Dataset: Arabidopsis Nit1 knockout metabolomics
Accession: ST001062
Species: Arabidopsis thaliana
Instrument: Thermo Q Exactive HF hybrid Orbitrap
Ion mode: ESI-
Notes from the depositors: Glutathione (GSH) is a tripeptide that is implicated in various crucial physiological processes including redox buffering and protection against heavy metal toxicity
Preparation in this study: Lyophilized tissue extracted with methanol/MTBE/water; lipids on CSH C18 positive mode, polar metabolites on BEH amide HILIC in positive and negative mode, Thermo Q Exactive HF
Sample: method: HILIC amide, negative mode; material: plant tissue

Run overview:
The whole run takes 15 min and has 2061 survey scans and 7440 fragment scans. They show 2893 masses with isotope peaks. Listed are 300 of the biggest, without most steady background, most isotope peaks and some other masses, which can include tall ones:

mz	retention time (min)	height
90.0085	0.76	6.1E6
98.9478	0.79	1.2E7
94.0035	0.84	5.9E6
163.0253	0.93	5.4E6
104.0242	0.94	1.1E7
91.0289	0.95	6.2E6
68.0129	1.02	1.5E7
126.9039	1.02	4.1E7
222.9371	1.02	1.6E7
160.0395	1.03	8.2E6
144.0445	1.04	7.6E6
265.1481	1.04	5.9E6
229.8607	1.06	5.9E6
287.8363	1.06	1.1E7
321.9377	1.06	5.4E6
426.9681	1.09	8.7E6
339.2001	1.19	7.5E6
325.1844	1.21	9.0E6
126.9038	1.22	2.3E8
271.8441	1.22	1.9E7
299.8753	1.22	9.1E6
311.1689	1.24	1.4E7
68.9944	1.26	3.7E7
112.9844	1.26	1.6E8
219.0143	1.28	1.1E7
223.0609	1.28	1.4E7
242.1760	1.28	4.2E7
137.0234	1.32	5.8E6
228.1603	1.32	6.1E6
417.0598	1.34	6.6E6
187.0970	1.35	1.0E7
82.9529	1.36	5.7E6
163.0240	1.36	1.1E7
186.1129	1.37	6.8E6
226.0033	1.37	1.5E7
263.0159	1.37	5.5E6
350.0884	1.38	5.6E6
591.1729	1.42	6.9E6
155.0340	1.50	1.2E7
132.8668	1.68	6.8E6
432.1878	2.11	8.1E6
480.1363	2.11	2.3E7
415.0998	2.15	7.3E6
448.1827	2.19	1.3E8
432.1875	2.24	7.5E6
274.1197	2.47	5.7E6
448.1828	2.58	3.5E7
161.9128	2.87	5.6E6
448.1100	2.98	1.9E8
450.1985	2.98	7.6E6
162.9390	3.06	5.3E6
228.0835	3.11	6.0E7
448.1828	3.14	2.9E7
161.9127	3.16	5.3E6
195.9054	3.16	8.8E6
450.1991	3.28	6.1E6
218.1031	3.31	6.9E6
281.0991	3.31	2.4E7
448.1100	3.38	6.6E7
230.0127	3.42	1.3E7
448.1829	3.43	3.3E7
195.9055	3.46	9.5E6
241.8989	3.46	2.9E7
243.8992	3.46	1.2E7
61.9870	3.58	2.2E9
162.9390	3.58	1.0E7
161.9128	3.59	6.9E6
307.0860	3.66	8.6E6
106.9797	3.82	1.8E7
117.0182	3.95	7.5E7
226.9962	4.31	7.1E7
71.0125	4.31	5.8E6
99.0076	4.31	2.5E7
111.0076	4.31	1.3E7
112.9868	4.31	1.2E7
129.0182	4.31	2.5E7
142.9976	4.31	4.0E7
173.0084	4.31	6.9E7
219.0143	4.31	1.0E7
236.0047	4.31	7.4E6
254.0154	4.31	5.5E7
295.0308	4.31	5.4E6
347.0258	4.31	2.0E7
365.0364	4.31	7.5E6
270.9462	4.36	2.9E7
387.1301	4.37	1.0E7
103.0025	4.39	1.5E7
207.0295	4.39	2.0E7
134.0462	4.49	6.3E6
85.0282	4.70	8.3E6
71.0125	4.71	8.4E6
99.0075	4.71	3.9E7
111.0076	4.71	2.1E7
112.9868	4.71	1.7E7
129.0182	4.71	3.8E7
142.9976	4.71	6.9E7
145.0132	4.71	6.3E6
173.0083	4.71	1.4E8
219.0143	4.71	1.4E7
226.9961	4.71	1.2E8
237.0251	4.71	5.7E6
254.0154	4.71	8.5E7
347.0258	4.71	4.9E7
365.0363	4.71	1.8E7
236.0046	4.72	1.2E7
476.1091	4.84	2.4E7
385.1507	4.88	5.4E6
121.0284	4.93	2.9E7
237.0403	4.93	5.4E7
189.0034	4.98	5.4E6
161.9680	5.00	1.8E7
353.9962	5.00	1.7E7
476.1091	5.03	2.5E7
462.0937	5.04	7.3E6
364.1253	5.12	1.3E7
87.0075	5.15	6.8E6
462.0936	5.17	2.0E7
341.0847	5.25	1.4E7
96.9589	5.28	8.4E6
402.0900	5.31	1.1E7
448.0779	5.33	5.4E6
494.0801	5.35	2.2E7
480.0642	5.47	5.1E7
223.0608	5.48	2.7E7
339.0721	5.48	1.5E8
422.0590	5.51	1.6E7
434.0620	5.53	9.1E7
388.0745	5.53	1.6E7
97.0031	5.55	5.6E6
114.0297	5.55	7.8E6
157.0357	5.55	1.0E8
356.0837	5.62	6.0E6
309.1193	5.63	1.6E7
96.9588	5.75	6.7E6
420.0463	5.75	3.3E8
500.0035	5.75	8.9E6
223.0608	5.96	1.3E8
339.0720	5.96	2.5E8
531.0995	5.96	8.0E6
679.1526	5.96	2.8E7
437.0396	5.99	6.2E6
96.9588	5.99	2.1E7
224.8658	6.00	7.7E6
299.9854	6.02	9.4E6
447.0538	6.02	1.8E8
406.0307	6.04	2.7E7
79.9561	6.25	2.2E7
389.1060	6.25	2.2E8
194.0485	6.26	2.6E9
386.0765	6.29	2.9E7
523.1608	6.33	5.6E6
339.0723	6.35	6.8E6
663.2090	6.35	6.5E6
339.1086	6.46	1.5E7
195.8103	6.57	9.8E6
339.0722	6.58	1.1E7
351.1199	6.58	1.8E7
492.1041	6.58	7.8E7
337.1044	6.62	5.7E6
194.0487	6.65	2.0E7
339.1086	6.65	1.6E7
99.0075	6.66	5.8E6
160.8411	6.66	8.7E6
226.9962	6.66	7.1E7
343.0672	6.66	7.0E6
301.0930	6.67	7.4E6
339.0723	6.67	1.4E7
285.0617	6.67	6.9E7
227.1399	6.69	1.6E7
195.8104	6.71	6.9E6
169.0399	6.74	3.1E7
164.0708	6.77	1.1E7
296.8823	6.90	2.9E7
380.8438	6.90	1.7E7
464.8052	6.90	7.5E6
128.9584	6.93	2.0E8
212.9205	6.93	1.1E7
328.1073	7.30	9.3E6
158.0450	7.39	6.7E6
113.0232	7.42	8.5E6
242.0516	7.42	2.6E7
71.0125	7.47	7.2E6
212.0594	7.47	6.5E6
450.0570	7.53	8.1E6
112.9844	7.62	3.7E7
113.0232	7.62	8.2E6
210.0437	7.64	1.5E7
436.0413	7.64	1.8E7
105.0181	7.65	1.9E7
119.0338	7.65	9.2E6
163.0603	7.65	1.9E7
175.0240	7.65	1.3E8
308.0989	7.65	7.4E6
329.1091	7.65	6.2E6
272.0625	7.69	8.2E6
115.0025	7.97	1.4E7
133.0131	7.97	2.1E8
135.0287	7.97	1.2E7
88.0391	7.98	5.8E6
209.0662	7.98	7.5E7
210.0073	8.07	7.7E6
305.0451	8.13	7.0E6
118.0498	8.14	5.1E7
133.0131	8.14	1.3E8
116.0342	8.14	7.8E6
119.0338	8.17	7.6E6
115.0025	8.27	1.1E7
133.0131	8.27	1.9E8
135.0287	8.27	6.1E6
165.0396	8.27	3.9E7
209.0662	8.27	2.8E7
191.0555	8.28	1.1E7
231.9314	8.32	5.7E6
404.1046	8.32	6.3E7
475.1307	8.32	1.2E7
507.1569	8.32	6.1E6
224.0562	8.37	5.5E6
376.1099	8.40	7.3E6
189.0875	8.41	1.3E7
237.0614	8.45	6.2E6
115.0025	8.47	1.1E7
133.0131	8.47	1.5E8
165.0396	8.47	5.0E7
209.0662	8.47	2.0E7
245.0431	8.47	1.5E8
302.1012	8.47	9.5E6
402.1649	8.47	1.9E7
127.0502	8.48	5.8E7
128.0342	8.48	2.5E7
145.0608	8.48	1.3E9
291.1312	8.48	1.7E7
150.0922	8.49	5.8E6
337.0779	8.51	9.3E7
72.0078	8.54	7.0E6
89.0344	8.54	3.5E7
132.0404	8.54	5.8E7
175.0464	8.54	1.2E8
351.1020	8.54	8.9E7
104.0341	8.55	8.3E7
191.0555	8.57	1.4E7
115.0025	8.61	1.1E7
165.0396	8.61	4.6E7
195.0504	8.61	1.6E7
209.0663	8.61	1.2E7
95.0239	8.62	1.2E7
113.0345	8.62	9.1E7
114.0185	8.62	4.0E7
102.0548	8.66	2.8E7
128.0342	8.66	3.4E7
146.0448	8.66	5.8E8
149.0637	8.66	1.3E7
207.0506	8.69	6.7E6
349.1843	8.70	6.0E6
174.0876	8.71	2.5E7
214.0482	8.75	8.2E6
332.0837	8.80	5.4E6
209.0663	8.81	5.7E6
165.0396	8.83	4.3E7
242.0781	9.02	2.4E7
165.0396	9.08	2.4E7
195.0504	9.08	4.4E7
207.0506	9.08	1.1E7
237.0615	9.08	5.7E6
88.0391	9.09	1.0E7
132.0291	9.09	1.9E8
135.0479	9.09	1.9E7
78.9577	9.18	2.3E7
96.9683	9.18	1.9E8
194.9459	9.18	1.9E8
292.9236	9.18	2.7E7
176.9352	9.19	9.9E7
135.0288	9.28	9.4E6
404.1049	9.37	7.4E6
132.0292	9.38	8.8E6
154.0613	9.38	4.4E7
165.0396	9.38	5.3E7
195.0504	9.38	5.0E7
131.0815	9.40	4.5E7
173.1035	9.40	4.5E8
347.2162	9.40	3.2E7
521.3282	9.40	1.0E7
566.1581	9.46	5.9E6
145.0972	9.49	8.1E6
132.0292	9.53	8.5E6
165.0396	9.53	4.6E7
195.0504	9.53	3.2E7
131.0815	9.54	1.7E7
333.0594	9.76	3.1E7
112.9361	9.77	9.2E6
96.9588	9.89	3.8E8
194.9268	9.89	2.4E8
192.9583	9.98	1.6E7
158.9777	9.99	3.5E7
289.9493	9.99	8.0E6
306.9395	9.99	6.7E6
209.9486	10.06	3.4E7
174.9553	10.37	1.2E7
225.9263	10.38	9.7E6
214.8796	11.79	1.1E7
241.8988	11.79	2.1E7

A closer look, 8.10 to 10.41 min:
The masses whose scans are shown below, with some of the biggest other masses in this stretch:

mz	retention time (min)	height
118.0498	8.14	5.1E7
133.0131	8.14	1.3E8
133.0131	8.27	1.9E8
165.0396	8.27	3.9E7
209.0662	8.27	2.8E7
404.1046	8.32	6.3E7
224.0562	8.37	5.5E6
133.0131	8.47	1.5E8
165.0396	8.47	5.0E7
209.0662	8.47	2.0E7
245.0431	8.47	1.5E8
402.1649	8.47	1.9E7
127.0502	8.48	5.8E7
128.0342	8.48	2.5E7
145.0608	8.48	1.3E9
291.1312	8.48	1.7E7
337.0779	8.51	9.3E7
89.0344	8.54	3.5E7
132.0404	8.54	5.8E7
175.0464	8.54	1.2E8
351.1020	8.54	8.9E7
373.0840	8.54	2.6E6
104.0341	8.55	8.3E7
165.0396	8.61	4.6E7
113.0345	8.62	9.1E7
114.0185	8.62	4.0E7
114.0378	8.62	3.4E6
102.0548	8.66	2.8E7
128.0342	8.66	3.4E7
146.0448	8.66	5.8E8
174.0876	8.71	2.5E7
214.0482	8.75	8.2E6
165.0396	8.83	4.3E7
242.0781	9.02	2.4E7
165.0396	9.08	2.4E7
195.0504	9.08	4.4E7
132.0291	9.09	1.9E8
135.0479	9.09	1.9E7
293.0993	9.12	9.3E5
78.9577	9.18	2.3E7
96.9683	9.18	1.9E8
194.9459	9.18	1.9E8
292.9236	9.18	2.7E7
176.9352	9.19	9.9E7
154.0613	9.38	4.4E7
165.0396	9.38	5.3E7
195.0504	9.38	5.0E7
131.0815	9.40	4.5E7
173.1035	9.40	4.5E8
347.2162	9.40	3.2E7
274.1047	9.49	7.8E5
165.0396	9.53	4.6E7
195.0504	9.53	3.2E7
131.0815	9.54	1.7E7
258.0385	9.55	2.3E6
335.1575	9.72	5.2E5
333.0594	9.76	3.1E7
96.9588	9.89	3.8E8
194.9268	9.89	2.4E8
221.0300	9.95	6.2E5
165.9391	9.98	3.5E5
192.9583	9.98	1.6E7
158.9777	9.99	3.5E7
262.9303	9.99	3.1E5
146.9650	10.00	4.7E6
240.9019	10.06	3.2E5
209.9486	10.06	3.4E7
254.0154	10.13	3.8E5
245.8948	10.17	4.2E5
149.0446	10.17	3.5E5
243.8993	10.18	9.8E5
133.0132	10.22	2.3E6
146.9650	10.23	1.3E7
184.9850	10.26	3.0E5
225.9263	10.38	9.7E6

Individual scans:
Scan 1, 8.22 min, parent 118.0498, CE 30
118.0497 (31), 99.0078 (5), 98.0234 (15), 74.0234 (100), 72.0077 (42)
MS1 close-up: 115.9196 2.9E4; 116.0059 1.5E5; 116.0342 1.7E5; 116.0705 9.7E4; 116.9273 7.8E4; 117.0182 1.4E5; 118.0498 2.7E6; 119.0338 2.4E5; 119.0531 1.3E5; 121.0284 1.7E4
Likely formula C4H9NO3 ([M-H]-, ion C4H8NO3-).
Assigned peaks:
  72.0077 C2H2NO2- (loss of C2H6O)
  74.0234 C2H4NO2- (loss of C2H4O)
  118.0497 C4H8NO3- (precursor)
Structure candidates for C4H9NO3 [M-H]-, most likely first:
  threonine, CC(O)C(N)C(=O)O (0.25)
  2,3-dihydroxybutanamide, CC(O)C(O)C(N)=O (0.16)
  O-methylserine, COCC(N)C(=O)O (0.09)
  not listed (0.50)

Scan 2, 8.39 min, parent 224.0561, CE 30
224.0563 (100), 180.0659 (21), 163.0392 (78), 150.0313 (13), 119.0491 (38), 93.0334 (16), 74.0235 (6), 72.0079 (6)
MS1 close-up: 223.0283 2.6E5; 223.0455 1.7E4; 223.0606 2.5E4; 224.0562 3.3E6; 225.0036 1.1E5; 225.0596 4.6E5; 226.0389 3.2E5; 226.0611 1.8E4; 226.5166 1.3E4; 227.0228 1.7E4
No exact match. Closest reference: Tyrosine, NC(Cc1ccc(O)cc1)C(=O)O ([M-H]- 180.0666), shifted by +43.9898 (+CO2). Formula C10H11NO5, [M-H]-. Suggests a carboxyl group added.
Assigned peaks:
  72.0079 C2H2NO2-
  74.0235 C2H4NO2-
  93.0334 C6H5O-
  119.0491 C8H7O-
  150.0313 C8H6O3-•
  163.0392 C9H7O3- (loss of CH3NO2)
  180.0659 C9H10NO3- (loss of CO2)
  224.0563 C10H10NO5- (precursor)

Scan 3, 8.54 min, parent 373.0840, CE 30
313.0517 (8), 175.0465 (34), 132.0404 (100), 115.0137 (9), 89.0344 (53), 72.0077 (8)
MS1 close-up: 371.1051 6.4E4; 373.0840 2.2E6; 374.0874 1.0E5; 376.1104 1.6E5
Composition C8H14N8NaO8-; not identified further. This ion alone may not settle the call.
Assigned peaks:
  72.0077 C2H2NO2-
  89.0344 C2H5N2O2-
  115.0137 C3H3N2O3-
  132.0404 C3H6N3O3-

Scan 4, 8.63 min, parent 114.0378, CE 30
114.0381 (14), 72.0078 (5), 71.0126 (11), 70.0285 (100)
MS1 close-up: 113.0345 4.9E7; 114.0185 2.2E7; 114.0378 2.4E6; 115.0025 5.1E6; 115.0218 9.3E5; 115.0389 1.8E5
No formula scored well. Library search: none. The spectrum may be mixed.

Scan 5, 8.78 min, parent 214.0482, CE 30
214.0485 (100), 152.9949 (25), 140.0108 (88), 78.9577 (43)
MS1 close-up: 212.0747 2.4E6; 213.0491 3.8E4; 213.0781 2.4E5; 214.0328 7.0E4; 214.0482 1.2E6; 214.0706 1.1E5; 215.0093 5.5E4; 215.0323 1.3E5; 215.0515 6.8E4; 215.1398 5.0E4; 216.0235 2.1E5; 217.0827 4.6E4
Tentative formulas, best first: C5H13NO6P-, score 0.90. If right, neutral C5H14NO6P, [M-H]-. If C5H13NO6P-: assigned ions: 152.9949 C3H6O5P-, 140.0108 C2H7NO4P-, 78.9577 O3P-. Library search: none.

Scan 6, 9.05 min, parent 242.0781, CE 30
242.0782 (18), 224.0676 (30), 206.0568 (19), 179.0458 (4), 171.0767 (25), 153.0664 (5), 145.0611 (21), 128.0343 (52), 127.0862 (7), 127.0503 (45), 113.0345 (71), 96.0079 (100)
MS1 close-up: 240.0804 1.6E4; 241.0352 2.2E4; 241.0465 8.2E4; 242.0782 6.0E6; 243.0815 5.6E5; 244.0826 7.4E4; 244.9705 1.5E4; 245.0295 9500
Composition C9H12N3O5-; not identified further.
Assigned peaks:
  96.0079 C4H2NO2-
  113.0345 C4H5N2O2-
  127.0503 C5H7N2O2-
  127.0862 C6H11N2O-
  128.0343 C5H6NO3-
  145.0611 C5H9N2O3- (loss of C4H3NO2)
  153.0664 C7H9N2O2- (loss of C2H3NO3)
  171.0767 C7H11N2O3- (loss of C2HNO2)
  179.0458 C8H7N2O3- (loss of CH5NO2)
  242.0782 C9H12N3O5- (precursor)

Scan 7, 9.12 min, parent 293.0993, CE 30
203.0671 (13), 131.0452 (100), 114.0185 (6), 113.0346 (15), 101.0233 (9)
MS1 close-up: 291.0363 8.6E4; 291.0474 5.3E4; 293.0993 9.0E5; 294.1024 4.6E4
Likely formula C10H18N2O8 ([M-H]-, ion C10H17N2O8-).
Assigned peaks:
  101.0233 C4H5O3-
  113.0346 C4H5N2O2-
  114.0185 C4H4NO3-
  131.0452 C4H7N2O3-
Structure candidates for C10H18N2O8 [M-H]-, most likely first:
  NC(=O)CC(N)C(=O)OCC1OC(O)C(O)C(O)C1O (0.08)
  NC(=O)CC(N)C(=O)OCC(=O)C(O)C(O)C(O)CO (0.06)
  not listed (0.86)

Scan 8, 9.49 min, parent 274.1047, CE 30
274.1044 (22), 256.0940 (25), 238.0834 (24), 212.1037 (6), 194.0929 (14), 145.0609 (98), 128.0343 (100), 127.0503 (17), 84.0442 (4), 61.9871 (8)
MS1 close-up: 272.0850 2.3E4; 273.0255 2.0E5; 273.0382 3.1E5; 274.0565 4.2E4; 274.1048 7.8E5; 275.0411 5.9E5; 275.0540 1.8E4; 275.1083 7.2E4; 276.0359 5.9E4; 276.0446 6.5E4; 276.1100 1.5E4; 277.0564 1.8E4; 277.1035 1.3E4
Composition C10H16N3O6-; not identified further. Likely class: Carboxylic acids and derivatives.
Assigned peaks:
  84.0442 C4H6NO-
  127.0503 C5H7N2O2-
  128.0343 C5H6NO3-
  145.0609 C5H9N2O3-
  194.0929 C9H12N3O2- (loss of CH4O4)
  274.1044 C10H16N3O6- (precursor)

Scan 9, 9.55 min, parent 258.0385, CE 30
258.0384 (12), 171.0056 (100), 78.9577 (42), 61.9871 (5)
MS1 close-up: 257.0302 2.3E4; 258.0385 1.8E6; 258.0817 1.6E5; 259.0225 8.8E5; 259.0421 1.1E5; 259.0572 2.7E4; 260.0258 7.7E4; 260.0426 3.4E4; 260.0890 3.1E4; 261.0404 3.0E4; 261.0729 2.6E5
Composition C6H13NO8P-; not identified further. Likely class: Glycerophospholipids.
Assigned peaks:
  78.9577 O3P-
  171.0056 C3H8O6P- (loss of C3H5NO2)
  258.0384 C6H13NO8P- (precursor)

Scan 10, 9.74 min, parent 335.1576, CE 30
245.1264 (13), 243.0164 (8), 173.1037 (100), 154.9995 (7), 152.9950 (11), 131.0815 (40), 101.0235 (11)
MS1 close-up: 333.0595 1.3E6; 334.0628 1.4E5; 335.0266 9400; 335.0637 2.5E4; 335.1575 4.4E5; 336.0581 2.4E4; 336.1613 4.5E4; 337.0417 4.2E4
Likely formula C12H24N4O7 ([M-H]-, ion C12H23N4O7-).
Assigned peaks:
  101.0235 C4H5O3-
  131.0815 C5H11N2O2-
Structure candidates for C12H24N4O7 [M-H]-, most likely first:
  NC(N)=NCCCC(NCC(=O)C(O)C(O)C(O)CO)C(=O)O (0.09)
  NC(N)=NCCCC(N)C(=O)OCC(=O)C(O)C(O)C(O)CO (0.09)
  N2-Fructopyranosylarginine, N=C(N)NCCCC(NCC1(O)OCC(O)C(O)C1O)C(=O)O (0.03)
  not listed (0.79)

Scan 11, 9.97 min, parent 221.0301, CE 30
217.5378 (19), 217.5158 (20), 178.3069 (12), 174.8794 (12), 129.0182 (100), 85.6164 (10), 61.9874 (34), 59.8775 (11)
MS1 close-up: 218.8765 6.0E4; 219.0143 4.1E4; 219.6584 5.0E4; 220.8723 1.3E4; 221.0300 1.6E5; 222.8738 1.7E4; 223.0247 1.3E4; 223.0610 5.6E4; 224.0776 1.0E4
Tentative composition C7H9O8-. Much of the strong signal is not assigned to this ion.

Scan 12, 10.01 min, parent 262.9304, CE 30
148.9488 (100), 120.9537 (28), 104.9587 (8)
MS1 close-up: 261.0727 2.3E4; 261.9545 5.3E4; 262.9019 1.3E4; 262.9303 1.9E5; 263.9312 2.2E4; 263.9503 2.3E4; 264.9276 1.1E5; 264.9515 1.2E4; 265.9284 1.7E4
Reads as inorganic or metal-containing ion.

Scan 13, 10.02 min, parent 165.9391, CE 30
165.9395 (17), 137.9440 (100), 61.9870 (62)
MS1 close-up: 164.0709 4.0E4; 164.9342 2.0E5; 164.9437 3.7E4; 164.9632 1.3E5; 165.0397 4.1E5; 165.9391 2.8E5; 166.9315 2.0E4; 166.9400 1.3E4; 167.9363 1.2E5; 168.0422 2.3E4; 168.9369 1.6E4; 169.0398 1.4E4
Reads as inorganic or metal-containing ion.

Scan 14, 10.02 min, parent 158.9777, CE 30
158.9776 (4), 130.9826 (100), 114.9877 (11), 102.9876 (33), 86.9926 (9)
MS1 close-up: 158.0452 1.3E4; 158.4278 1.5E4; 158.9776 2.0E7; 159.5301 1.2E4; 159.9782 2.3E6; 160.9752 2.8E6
Probably not a sample metabolite as such: magnesium adduct ion, MgC3H3O6-.

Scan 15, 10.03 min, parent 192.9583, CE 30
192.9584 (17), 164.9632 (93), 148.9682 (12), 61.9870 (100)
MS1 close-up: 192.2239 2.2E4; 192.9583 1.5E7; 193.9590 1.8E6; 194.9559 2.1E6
Reads as inorganic or metal-containing ion. This scan alone may not settle the call.

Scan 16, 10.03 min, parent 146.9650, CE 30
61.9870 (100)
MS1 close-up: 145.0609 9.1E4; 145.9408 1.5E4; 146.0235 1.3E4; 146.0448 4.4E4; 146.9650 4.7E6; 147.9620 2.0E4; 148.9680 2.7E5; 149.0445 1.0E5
Reads as inorganic or metal-containing ion. This scan alone may not settle the call.

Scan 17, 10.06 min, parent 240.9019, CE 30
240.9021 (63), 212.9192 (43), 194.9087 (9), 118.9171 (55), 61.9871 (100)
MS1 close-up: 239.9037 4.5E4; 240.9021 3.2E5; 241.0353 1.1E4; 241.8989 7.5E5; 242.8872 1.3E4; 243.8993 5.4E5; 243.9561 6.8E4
Reads as inorganic or metal-containing ion.

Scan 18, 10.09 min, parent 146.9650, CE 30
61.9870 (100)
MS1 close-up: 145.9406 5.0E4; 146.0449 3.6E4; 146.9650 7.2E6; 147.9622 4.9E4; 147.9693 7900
Reads as inorganic or metal-containing ion. This scan alone may not settle the call.

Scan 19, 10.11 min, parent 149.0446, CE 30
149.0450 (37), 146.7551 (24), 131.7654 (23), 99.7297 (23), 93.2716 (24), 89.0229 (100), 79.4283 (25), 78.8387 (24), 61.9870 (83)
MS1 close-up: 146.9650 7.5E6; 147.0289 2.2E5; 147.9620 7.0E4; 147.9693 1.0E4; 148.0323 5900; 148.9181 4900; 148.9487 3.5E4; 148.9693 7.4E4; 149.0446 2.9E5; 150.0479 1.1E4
Tentative composition C5H9O5-. This scan alone may not settle the call. Much of the strong signal is not assigned to this ion.

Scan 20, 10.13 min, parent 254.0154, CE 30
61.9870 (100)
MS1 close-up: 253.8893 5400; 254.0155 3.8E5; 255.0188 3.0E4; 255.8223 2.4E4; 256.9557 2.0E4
Reads as inorganic or metal-containing ion.

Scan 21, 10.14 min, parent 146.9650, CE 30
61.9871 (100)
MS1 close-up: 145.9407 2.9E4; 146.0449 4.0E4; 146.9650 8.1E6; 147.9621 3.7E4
Reads as inorganic or metal-containing ion. This scan alone may not settle the call.

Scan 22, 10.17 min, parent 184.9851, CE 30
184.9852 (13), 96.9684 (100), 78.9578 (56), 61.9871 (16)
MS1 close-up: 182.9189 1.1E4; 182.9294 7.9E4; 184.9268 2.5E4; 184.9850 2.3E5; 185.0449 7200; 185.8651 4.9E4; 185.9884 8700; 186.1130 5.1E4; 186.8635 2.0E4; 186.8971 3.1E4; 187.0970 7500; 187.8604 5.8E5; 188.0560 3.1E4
Composition C3H6O7P-; not identified further.
Assigned peaks:
  78.9578 O3P-
  96.9684 H2O4P- (loss of C3H4O3)
  184.9852 C3H6O7P- (precursor)

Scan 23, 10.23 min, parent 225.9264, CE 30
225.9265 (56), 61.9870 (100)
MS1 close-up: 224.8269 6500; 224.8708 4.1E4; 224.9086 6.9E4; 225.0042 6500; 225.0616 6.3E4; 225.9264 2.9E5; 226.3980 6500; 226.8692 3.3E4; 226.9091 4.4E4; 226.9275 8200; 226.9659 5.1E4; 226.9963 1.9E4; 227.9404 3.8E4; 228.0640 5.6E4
Reads as inorganic or metal-containing ion. This scan alone may not settle the call.

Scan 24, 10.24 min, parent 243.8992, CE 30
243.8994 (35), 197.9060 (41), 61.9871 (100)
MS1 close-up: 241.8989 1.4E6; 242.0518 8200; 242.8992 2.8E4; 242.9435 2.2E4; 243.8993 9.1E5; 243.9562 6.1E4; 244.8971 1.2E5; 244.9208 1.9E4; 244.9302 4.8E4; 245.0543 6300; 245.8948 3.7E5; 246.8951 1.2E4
Reads as inorganic or metal-containing ion. This scan alone may not settle the call.

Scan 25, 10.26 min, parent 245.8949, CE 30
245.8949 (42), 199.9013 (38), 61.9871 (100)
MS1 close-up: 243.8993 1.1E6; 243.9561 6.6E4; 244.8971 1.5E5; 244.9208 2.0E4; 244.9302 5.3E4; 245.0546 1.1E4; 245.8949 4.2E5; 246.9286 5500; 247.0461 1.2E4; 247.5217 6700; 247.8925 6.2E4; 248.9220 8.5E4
Reads as inorganic or metal-containing ion. This scan alone may not settle the call.

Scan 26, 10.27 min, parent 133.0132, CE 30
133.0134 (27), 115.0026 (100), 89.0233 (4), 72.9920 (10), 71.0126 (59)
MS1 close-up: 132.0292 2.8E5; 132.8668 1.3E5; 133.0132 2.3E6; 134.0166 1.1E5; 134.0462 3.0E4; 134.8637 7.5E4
[M-H]- of C4H6O5; best candidate, uncertain: Malic acid, O=C(O)CC(O)C(=O)O.
Assigned peaks:
  71.0126 C3H3O2- (loss of CH2O3)
  72.9920 C2HO3- (loss of C2H4O2)
  89.0233 C3H5O3- (loss of CO2)
  115.0026 C4H3O4- (loss of H2O)
  133.0134 C4H5O5- (precursor)
Structure candidates for C4H6O5 [M-H]-, most likely first:
  Malic acid, O=C(O)CC(O)C(=O)O (0.52)
  2,3-dihydroxy-4-oxobutanoic acid, O=CC(O)C(O)C(=O)O (0.09)
  2,4,4-trihydroxybut-3-enoic acid, O=C(O)C(O)C=C(O)O (0.08)
  3,4,4-trihydroxybut-2-enoic acid, O=C(O)C=C(O)C(O)O (0.04)
  not listed (0.27)

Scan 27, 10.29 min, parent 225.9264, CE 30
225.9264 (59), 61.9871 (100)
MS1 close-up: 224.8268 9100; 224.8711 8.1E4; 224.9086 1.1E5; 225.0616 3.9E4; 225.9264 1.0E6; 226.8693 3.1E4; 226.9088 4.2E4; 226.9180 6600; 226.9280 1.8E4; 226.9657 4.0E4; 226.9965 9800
Reads as inorganic or metal-containing ion. This scan alone may not settle the call.

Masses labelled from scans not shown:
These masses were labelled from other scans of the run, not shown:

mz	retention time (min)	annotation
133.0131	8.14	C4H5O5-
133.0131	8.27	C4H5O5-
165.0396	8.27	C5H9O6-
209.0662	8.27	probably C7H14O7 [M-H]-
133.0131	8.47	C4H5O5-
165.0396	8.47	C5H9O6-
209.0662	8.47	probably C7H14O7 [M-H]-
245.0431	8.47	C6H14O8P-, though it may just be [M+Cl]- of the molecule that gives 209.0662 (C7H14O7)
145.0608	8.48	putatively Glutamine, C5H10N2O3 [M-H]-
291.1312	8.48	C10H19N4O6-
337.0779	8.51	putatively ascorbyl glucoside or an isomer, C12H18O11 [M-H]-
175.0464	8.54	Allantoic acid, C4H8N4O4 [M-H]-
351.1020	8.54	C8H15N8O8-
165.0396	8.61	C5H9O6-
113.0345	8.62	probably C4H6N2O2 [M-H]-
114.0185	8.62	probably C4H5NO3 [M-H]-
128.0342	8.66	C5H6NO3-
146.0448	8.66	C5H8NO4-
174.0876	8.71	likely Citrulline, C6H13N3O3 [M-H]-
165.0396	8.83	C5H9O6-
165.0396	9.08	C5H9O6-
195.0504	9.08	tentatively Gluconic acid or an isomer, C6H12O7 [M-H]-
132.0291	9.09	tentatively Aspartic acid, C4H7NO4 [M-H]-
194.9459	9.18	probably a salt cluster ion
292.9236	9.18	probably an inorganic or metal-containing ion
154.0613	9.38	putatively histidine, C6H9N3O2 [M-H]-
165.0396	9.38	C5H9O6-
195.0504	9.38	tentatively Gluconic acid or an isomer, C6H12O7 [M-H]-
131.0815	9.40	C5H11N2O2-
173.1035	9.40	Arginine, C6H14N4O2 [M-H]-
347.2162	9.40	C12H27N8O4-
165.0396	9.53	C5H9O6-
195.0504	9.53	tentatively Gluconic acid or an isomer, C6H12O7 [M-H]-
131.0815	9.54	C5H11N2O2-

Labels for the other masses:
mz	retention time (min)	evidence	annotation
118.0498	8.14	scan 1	probably C4H9NO3 [M-H]-
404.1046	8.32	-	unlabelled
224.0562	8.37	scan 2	probably C10H11NO5 [M-H]-
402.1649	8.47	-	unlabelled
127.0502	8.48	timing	probably [M-H-H2O]- of the molecule that gives 145.0608 (putatively Glutamine)
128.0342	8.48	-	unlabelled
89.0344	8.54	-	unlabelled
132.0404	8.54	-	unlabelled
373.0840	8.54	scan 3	probably C8H14N8NaO8-
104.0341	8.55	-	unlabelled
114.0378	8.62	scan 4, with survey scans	probably an isotope peak of 113.0345
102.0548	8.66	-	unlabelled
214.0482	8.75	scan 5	unlabelled
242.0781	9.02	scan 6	C9H12N3O5-
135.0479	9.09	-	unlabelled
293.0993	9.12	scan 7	probably C10H18N2O8 [M-H]-
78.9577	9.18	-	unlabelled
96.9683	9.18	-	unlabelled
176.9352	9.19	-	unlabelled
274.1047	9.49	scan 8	C10H16N3O6-
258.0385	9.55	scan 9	C6H13NO8P-
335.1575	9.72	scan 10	probably C12H24N4O7 [M-H]-
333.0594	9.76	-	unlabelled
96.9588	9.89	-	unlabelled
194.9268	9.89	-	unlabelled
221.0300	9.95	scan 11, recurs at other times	tentatively C7H9O8- (the spectrum may be mixed) (perhaps background, or a peak's tail)
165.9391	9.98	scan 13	probably an inorganic or metal-containing ion
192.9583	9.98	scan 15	probably an inorganic or metal-containing ion
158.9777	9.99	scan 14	probably a magnesium adduct ion
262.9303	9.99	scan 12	probably an inorganic or metal-containing ion
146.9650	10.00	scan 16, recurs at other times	probably an inorganic or metal-containing ion (perhaps background, or a peak's tail)
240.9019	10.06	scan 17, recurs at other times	probably an inorganic or metal-containing ion (perhaps background, or a peak's tail)
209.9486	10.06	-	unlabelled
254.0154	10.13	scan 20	probably an inorganic or metal-containing ion
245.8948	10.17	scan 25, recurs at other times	probably an inorganic or metal-containing ion (perhaps background, or a peak's tail)
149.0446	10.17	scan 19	tentatively C5H9O5- (the spectrum may be mixed)
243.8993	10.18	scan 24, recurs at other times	probably an inorganic or metal-containing ion (perhaps background, or a peak's tail)
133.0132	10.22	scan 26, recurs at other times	tentatively Malic acid, C4H6O5 [M-H]- (perhaps background, or a peak's tail)
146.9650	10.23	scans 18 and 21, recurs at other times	probably an inorganic or metal-containing ion (perhaps background, or a peak's tail)
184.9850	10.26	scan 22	C3H6O7P-
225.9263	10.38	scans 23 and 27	probably an inorganic or metal-containing ion

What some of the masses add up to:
- At 8.48 min, 2 masses probably come from one molecule, putatively Glutamine (C5H10N2O3): 145.0608 [M-H]- and 127.0502 [M-H-H2O]-.